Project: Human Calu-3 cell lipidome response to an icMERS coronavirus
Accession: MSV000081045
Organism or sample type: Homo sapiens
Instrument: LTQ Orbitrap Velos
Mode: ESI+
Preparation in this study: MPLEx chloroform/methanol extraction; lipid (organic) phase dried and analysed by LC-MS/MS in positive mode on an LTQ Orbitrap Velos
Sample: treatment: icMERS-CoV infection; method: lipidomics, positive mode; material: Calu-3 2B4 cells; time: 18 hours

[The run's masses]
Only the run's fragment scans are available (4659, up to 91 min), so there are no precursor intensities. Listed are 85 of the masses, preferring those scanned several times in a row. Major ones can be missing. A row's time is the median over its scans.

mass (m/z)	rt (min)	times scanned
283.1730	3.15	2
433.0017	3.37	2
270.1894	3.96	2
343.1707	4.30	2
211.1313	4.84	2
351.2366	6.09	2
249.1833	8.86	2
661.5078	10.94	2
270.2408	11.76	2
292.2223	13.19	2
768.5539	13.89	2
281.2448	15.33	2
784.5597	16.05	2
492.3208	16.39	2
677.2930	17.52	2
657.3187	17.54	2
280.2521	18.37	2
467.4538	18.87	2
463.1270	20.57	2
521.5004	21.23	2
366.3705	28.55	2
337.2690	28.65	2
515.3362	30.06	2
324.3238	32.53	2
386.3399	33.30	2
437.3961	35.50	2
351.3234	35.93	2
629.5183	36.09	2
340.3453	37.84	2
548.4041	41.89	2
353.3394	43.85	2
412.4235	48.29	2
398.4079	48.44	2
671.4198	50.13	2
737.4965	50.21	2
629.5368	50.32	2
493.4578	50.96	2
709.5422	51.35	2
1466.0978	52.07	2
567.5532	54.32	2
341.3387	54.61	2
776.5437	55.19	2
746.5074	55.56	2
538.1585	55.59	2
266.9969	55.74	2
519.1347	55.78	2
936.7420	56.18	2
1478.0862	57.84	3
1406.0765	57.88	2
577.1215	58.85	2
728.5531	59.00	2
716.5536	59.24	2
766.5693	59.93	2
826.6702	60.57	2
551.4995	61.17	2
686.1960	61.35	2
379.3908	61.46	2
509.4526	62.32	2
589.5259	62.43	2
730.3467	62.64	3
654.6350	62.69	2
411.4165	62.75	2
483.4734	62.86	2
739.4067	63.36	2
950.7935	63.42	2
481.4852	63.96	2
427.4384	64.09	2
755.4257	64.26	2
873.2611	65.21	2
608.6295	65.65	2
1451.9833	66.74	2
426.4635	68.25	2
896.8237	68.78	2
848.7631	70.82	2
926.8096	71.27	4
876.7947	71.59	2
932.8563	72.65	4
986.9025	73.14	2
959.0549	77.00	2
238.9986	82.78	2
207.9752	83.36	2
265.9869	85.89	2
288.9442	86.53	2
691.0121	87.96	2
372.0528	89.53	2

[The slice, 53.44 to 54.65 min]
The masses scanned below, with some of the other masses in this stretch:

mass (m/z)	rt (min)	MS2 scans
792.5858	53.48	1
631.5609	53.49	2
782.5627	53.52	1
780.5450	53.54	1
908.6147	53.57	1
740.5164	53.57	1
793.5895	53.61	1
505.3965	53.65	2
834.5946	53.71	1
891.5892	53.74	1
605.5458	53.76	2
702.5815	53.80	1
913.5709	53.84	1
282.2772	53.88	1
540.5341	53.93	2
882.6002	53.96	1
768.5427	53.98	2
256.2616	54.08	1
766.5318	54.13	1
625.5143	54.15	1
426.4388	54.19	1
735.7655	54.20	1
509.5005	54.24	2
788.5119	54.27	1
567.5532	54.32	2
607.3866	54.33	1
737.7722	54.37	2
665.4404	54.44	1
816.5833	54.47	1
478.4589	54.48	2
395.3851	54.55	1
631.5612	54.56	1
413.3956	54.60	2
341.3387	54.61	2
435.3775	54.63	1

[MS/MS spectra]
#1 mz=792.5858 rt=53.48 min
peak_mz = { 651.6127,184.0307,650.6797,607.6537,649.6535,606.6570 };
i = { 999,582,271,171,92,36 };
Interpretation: Ion formula probably C46H83NO7P+. This scan alone may not settle the call.

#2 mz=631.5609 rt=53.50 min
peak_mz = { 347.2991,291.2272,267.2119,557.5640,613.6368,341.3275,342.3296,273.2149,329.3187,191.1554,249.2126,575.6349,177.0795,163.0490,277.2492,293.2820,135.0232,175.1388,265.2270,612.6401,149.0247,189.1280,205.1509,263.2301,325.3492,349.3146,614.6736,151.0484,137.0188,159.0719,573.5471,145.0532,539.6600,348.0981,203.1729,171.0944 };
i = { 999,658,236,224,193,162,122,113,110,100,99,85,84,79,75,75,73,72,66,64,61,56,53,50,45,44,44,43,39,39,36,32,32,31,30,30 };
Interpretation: Ion formula probably C41H75O4+. This scan alone may not settle the call.

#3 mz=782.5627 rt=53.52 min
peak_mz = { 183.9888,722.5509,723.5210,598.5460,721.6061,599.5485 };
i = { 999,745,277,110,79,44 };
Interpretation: Ion formula probably C44H81NO8P+.

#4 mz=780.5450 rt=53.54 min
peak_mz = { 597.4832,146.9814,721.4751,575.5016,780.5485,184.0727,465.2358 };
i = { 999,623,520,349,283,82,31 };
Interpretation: Ion C42H80NNaO8P+, likely [M+Na]+ of C42H80NO8P; structure open. Likely class: Glycerophospholipids.
Peak assignments:
780.5485 precursor
721.4751 C39H71NaO8P+ (loss of C3H9N)
146.9814 C2H5NaO4P+

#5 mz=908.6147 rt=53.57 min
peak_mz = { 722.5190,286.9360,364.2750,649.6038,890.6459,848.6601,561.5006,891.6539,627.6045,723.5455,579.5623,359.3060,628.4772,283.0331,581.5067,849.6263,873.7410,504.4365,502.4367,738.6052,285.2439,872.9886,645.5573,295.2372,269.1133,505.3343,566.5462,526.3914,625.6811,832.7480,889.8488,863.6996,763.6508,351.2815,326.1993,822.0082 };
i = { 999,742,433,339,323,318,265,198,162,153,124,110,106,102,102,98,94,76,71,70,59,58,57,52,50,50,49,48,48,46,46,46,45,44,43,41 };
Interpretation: Ion formula probably C47H91NO13P+. This scan alone may not settle the call.

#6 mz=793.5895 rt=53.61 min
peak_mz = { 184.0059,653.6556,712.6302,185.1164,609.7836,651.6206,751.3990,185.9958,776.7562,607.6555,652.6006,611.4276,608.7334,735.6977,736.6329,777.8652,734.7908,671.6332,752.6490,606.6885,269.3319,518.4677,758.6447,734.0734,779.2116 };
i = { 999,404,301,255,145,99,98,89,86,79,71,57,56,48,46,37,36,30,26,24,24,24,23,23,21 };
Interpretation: Ion formula probably C46H83NO7P+. The selected precursor is its M+1 isotope peak.

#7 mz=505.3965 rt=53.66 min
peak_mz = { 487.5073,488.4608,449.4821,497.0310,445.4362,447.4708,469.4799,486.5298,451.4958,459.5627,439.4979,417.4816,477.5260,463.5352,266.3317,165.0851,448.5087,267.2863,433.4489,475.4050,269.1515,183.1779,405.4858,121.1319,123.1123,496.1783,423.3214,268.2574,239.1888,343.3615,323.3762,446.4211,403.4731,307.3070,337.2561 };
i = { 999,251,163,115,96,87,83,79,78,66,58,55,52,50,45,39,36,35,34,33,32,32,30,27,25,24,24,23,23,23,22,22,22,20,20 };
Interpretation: Ion formula probably C30H53N2O4+. This scan alone may not settle the call.

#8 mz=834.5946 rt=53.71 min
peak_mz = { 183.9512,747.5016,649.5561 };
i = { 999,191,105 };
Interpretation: Ion formula probably C48H85NO8P+. Some main peaks are unassigned, so the spectrum may be mixed.

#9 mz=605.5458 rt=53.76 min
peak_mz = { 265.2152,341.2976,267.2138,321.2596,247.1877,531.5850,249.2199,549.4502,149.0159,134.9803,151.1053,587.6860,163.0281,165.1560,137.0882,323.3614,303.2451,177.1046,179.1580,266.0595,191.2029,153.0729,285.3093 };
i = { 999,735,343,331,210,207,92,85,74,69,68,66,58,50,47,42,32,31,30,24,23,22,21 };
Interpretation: Ion formula probably C39H73O4+.

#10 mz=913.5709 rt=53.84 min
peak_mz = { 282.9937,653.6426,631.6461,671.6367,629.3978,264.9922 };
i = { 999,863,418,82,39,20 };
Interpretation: Ion formula probably C47H87NaO13P+. This scan alone may not settle the call.

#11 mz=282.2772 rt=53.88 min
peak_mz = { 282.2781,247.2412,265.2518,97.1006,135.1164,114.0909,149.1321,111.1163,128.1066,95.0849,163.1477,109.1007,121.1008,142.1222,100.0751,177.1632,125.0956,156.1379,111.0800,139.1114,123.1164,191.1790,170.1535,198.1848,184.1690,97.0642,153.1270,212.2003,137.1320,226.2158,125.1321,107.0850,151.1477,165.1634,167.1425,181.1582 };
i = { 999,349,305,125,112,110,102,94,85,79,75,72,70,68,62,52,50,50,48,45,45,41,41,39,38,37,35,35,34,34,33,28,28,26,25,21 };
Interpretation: Tentatively the lipid FA 18:1 amide (C18H35NO, [M+H]+).
Peak assignments:
282.2781 precursor
265.2518 C18H33O+ (loss of NH3)
247.2412 C18H31+ (loss of H2O + NH3)
226.2158 C14H28NO+ (loss of C4H8)
212.2003 C13H26NO+ (loss of C5H10)
198.1848 C12H24NO+ (loss of C6H12)
184.1690 C11H22NO+ (loss of C7H14)
181.1582 C12H21O+
170.1535 C10H20NO+
167.1425 C11H19O+
165.1634 C12H21+
156.1379 C9H18NO+
153.1270 C10H17O+
151.1477 C11H19+
149.1321 C11H17+
142.1222 C8H16NO+
139.1114 C9H15O+
137.1320 C10H17+
135.1164 C10H15+
128.1066 C7H14NO+
125.1321 C9H17+
125.0956 C8H13O+
123.1164 C9H15+
121.1008 C9H13+
114.0909 C6H12NO+
111.1163 C8H15+
111.0800 C7H11O+
109.1007 C8H13+
107.0850 C8H11+
100.0751 C5H10NO+
97.1006 C7H13+
97.0642 C6H9O+
95.0849 C7H11+

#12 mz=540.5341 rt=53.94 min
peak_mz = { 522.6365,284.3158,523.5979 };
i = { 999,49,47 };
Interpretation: Reads as inorganic or metal-containing ion.

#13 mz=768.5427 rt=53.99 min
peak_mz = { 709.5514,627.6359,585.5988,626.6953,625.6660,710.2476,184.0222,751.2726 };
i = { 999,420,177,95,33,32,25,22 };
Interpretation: Ion formula probably C41H80NNaO8P+. Likely class: Glycerophospholipids. This scan alone may not settle the call.
Peak assignments:
709.5514 C40H79NaO6P+ (loss of CHNO2)

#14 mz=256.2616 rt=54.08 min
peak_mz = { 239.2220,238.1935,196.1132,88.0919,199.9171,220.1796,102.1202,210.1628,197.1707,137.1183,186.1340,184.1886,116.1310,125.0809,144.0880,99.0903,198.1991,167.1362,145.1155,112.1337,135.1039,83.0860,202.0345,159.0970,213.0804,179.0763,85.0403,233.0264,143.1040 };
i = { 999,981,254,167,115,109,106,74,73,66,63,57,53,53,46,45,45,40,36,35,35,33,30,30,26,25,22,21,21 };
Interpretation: Ion formula probably C16H34NO+. Some main peaks are unassigned, so the spectrum may be mixed.

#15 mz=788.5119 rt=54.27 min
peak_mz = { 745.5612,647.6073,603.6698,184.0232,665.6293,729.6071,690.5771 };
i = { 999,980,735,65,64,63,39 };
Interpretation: Ion formula probably C43H76NNaO8P+. This scan alone may not settle the call. Some main peaks are unassigned, so the spectrum may be mixed.

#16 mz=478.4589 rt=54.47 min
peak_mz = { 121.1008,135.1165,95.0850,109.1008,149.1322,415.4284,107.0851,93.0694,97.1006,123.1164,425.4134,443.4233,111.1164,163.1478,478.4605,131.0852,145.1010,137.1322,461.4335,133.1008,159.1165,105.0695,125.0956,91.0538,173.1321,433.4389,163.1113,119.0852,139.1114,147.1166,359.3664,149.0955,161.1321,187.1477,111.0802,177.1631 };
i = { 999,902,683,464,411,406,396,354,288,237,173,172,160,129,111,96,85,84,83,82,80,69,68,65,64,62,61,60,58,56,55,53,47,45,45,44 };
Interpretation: Composition C31H60NO2+; not identified further.
Peak assignments:
478.4605 precursor
461.4335 C31H57O2+ (loss of NH3)
443.4233 C31H55O+ (loss of H2O + NH3)
433.4389 C30H57O+ (loss of CH3NO)
425.4134 C31H53+ (loss of 2 H2O + NH3)
415.4284 C30H55+ (loss of CH5NO2)
359.3664 C26H47+
187.1477 C14H19+
177.1631 C13H21+
173.1321 C13H17+
163.1478 C12H19+
163.1113 C11H15O+
161.1321 C12H17+
159.1165 C12H15+
149.1322 C11H17+
149.0955 C10H13O+
147.1166 C11H15+
145.1010 C11H13+
139.1114 C9H15O+
137.1322 C10H17+
135.1165 C10H15+
133.1008 C10H13+
131.0852 C10H11+
125.0956 C8H13O+
123.1164 C9H15+
121.1008 C9H13+
119.0852 C9H11+
111.1164 C8H15+
111.0802 C7H11O+
109.1008 C8H13+
107.0851 C8H11+
105.0695 C8H9+
97.1006 C7H13+
95.0850 C7H11+
93.0694 C7H9+
91.0538 C7H7+

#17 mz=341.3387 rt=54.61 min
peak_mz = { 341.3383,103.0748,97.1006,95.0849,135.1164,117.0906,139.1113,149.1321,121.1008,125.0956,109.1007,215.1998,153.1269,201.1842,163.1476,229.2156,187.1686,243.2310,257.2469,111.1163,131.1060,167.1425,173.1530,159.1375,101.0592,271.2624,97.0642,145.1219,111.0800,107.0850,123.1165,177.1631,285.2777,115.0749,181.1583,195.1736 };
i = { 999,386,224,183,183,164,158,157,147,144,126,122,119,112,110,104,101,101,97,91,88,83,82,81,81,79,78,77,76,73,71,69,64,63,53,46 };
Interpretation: Composition C22H45O2+; not identified further.
Peak assignments:
341.3383 precursor
285.2777 C18H37O2+ (loss of C4H8)
271.2624 C17H35O2+ (loss of C5H10)
257.2469 C16H33O2+ (loss of C6H12)
243.2310 C15H31O2+ (loss of C7H14)
229.2156 C14H29O2+
215.1998 C13H27O2+
201.1842 C12H25O2+
187.1686 C11H23O2+
181.1583 C12H21O+
177.1631 C13H21+
173.1530 C10H21O2+
167.1425 C11H19O+
163.1476 C12H19+
159.1375 C9H19O2+
153.1269 C10H17O+
149.1321 C11H17+
145.1219 C8H17O2+
139.1113 C9H15O+
135.1164 C10H15+
131.1060 C7H15O2+
125.0956 C8H13O+
123.1165 C9H15+
121.1008 C9H13+
117.0906 C6H13O2+
115.0749 C6H11O2+
111.1163 C8H15+
111.0800 C7H11O+
109.1007 C8H13+
107.0850 C8H11+
103.0748 C5H11O2+
101.0592 C5H9O2+
97.1006 C7H13+
97.0642 C6H9O+
95.0849 C7H11+

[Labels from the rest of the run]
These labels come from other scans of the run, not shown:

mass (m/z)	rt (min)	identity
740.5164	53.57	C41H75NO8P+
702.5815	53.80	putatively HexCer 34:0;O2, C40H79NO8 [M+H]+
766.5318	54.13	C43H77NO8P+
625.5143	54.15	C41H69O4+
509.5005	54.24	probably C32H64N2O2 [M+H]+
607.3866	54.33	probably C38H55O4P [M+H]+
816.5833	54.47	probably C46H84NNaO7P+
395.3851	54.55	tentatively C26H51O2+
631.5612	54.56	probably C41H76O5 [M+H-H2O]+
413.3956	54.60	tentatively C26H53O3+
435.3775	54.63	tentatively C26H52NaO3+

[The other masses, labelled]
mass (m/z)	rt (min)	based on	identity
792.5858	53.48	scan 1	tentatively C46H83NO7P+
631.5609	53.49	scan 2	tentatively C41H75O4+
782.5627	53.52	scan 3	tentatively C44H81NO8P+
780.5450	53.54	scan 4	probably C42H80NO8P [M+Na]+
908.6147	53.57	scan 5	tentatively C47H91NO13P+
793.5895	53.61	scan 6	perhaps an isotope peak of C46H83NO7P+
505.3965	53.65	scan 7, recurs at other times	tentatively C30H53N2O4+ (perhaps background, or a peak's tail)
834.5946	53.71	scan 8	tentatively C48H85NO8P+ (the spectrum may be mixed)
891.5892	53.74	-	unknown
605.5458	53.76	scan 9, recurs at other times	tentatively C39H73O4+ (perhaps background, or a peak's tail)
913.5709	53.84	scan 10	tentatively C47H87NaO13P+
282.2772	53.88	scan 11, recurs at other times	tentatively FA 18:1 amide, C18H35NO [M+H]+, usually a lab contaminant (perhaps background, or a peak's tail)
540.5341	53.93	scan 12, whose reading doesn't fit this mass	unknown
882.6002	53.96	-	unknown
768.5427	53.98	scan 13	tentatively C41H80NNaO8P+
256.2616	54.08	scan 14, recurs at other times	tentatively C16H34NO+ (the spectrum may be mixed) (perhaps background, or a peak's tail)
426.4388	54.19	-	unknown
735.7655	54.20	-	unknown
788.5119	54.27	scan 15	tentatively C43H76NNaO8P+ (the spectrum may be mixed)
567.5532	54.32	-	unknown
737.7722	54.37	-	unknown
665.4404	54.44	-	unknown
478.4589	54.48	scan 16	C31H60NO2+
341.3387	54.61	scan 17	C22H45O2+